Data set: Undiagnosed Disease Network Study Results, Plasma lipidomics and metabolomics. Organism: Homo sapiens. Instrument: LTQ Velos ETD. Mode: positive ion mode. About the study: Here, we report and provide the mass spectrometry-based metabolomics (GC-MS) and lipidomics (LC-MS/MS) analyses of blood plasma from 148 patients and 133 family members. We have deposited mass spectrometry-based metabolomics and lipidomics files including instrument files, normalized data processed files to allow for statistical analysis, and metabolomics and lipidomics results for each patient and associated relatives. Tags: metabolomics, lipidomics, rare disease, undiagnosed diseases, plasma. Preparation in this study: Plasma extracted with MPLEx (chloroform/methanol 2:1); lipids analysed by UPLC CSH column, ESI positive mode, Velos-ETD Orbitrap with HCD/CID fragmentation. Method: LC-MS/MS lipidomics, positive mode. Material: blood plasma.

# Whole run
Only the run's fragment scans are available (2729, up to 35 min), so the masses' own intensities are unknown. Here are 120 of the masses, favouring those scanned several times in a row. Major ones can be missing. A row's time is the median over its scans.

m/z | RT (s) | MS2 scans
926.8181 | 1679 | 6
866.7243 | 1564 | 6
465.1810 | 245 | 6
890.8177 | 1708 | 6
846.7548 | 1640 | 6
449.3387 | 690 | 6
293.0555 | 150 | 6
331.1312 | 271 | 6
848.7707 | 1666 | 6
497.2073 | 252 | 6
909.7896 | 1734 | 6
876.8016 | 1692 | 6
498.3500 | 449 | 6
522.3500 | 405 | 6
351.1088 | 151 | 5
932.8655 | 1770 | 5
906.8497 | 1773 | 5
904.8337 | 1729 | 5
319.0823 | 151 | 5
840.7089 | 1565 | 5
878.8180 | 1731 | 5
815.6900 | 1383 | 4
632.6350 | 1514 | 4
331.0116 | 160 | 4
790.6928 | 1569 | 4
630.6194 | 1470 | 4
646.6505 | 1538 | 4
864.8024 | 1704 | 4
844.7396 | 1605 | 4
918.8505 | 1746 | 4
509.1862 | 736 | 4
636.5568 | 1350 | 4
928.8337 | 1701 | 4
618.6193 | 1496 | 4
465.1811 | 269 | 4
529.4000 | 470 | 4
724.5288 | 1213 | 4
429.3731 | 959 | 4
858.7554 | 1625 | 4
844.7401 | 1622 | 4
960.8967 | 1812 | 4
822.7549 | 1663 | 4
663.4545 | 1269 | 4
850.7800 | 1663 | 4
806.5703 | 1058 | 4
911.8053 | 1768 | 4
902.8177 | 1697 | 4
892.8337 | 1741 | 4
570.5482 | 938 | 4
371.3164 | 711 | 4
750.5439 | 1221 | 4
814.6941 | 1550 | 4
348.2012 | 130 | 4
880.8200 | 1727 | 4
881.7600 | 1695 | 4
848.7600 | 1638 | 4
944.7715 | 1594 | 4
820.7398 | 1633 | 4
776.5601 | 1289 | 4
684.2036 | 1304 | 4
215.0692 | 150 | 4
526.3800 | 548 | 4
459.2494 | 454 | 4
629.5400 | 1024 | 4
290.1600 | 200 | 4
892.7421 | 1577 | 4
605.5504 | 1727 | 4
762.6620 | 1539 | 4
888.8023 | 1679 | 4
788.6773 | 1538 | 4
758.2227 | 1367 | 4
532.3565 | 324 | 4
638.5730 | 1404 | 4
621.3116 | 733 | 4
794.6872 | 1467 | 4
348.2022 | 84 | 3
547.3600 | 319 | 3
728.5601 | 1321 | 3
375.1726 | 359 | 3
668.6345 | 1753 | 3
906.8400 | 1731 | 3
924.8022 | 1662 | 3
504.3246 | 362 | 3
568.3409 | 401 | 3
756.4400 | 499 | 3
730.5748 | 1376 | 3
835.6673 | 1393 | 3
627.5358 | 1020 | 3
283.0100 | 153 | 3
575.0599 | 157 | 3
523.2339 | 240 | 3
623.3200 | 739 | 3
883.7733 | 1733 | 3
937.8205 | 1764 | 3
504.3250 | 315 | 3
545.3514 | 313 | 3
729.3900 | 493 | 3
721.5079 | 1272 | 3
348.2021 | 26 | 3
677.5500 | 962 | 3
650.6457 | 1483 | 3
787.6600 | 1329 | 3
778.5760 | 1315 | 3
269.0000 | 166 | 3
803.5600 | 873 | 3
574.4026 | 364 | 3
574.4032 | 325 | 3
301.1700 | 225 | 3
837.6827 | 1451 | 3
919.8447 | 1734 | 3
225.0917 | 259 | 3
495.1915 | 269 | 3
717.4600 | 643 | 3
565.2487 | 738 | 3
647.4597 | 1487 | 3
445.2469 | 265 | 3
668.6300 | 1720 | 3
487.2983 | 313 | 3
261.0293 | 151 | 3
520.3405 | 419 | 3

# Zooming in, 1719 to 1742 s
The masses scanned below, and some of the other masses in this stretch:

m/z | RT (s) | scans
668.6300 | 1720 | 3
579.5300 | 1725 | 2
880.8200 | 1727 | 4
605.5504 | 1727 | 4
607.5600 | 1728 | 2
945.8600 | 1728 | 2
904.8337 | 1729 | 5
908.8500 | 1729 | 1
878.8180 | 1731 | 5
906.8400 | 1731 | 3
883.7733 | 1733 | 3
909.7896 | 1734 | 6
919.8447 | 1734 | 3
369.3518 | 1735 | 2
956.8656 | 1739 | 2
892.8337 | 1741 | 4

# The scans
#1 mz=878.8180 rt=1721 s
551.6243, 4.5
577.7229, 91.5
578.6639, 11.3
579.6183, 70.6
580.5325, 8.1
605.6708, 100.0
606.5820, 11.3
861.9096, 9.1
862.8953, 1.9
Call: Ion formula C55H108NO6+; adduct and structure open. A better scan would help confirm this.

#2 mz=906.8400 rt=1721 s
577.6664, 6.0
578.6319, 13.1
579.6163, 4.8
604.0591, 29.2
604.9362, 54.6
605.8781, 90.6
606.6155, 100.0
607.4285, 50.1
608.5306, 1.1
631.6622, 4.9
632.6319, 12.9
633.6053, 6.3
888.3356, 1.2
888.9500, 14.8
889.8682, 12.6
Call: Tentative composition C57H110NO6+. What was isolated is the M+2 isotope of that ion.

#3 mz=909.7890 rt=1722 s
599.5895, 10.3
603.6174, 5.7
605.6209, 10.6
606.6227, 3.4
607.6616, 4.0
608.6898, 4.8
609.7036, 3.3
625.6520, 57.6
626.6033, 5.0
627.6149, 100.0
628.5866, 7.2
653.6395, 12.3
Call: Ion formula C57H106NaO6+; adduct and structure open. A better scan would help confirm this.

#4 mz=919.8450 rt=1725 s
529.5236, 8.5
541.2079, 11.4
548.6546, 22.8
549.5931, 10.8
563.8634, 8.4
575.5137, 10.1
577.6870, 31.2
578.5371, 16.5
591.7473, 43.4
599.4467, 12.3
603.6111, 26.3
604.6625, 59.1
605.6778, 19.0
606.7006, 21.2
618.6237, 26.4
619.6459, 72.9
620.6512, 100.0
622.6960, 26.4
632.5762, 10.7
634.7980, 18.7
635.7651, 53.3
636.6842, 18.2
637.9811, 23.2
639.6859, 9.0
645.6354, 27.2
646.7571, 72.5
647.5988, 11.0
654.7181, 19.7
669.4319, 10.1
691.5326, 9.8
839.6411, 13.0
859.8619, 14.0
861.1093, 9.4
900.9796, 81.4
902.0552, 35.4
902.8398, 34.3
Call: Tentative composition C57H111N2O6+. This ion alone may not settle the call.

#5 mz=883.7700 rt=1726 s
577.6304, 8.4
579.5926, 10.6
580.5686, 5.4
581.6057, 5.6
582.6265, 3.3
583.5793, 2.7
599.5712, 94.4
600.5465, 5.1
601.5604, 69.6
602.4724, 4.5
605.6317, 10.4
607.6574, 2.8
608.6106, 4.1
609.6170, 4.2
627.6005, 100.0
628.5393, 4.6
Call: Ion formula C55H104NaO6+; adduct and structure open. A better scan would help confirm this.

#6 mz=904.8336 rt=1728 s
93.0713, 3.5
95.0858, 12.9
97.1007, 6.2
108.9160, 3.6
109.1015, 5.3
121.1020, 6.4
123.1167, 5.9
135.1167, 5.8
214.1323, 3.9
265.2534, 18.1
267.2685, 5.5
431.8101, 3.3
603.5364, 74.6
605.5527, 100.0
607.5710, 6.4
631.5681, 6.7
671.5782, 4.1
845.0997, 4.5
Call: triacylglycerol; TG 54:2; C57H106O6; [M+NH4]+.
Peak assignments:
631.5681 C41H75O4+
605.5527 C39H73O4+
603.5364 C39H71O4+
267.2685 C18H35O+
265.2534 C18H33O+
135.1167 C10H15+
123.1167 C9H15+
121.1020 C9H13+
109.1015 C8H13+
97.1007 C7H13+
95.0858 C7H11+

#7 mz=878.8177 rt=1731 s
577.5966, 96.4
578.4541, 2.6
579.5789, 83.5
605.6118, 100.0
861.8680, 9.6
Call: Tentative composition C55H108NO6+.

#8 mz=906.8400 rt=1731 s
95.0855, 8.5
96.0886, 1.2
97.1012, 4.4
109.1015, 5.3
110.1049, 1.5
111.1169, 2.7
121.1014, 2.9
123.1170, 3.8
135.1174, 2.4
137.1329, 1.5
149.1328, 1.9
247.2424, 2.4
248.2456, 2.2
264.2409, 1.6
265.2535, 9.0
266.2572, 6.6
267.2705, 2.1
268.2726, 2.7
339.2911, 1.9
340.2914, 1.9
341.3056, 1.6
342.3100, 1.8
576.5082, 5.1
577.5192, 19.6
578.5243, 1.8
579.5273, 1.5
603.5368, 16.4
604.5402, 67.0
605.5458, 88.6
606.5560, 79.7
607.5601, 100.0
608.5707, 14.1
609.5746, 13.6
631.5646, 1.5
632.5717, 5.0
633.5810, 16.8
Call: Tentative composition C57H110NO6+. What was isolated is the M+2 isotope of that ion.

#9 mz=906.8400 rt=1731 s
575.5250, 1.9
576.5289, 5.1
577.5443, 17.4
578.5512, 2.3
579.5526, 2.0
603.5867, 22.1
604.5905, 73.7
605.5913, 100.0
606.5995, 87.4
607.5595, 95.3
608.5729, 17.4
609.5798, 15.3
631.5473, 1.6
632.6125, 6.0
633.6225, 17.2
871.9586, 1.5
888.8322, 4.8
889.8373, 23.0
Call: Ion formula C57H110NO6+; adduct and structure open. What was isolated is the M+2 isotope of that ion.

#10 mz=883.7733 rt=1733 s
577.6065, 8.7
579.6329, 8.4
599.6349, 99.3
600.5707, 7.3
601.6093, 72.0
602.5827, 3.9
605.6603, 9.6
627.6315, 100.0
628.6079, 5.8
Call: Ion formula C55H104NaO6+; adduct and structure open. A better scan would help confirm this.

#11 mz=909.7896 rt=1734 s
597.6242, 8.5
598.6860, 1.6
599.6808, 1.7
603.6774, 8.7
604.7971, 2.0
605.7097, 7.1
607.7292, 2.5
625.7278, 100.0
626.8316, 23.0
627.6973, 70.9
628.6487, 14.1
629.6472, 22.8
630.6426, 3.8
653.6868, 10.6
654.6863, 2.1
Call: Comes out with scan 6, and the two masses fit one molecule, C57H106O6, as [M+NH4]+ there and [M+Na]+ here. The ion is then C57H106NaO6+.

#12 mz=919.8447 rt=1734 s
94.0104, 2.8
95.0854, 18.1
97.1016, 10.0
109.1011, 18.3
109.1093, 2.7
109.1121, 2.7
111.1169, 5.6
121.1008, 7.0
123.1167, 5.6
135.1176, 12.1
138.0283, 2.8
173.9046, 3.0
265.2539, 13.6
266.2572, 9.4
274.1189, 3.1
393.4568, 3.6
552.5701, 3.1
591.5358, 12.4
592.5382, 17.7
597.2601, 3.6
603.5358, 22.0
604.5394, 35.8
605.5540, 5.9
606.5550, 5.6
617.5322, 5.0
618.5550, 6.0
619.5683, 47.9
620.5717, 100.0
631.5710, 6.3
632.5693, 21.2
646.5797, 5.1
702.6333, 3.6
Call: Tentative composition C57H111N2O6+. This ion alone may not settle the call. Estimated probability 0.68.
Peak assignments:
646.5797 C41H76NO4+
619.5683 C40H75O4+
605.5540 C39H73O4+
603.5358 C39H71O4+
591.5358 C38H71O4+
265.2539 C18H33O+
135.1176 C10H15+
123.1167 C9H15+
121.1008 C9H13+
111.1169 C8H15+
109.1011 C8H13+
97.1016 C7H13+
95.0854 C7H11+

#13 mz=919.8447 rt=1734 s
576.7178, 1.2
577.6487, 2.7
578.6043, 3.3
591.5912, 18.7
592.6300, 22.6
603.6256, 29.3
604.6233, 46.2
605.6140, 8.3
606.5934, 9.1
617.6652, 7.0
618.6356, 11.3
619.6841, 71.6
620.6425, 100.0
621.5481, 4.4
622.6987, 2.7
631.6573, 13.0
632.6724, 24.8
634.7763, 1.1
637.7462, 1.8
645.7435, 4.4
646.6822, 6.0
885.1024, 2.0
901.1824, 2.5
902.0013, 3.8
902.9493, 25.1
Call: Tentative composition C57H111N2O6+. This ion alone may not settle the call.

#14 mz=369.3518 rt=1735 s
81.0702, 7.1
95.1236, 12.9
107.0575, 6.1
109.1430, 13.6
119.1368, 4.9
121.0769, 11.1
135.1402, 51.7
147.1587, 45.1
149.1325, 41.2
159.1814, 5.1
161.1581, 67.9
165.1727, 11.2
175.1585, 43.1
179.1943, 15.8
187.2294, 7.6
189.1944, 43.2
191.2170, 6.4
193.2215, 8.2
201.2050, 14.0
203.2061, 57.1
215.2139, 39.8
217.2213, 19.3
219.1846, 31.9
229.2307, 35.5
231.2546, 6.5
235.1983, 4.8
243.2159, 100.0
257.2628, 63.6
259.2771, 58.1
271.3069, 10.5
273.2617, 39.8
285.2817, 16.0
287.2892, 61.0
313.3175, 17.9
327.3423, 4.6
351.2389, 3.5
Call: Ion formula C27H45+; adduct and structure open. A better scan would help confirm this. Some main peaks are unassigned, so the spectrum may be mixed.

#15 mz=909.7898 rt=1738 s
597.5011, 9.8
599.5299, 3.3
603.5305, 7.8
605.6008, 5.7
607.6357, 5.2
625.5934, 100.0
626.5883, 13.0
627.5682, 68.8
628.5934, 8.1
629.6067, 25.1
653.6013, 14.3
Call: Appears at about the same time as scan 6, and together they fit one molecule, C57H106O6, as [M+NH4]+ there and [M+Na]+ here. So this ion is probably C57H106NaO6+.
Peak assignments:
629.6067 C39H81O5+
627.5682 C40H76NaO3+
603.5305 C37H72NaO4+

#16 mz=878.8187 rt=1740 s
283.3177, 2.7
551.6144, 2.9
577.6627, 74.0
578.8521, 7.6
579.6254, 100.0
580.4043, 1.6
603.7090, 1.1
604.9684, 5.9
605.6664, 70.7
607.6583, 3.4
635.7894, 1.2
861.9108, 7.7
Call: Ion formula C55H108NO6+; adduct and structure open. A better scan would help confirm this.

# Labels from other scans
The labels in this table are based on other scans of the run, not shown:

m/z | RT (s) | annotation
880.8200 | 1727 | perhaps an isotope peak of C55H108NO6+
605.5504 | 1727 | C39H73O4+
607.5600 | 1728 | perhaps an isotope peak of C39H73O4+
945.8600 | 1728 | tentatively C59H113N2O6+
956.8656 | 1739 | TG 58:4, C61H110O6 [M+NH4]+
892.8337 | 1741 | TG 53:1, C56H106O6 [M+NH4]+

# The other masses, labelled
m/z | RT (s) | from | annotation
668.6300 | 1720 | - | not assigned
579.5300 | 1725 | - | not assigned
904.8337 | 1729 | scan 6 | TG 54:2, C57H106O6 [M+NH4]+
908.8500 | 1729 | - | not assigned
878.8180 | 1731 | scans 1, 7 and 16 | probably C55H108NO6+
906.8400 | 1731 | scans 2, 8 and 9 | perhaps an isotope peak of C57H110NO6+
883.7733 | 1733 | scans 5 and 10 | probably C55H104NaO6+
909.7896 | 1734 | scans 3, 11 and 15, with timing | probably [M+Na]+ of the molecule that gives 904.8337 (TG 54:2)
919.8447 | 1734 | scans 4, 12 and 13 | tentatively C57H111N2O6+
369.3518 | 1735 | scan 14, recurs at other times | probably C27H45+ (the spectrum may be mixed) (perhaps background, or a peak's tail)

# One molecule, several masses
- At 1729 s, 2 masses probably come from one molecule, TG 54:2 (C57H106O6): 904.8337 [M+NH4]+ and 909.7896 [M+Na]+.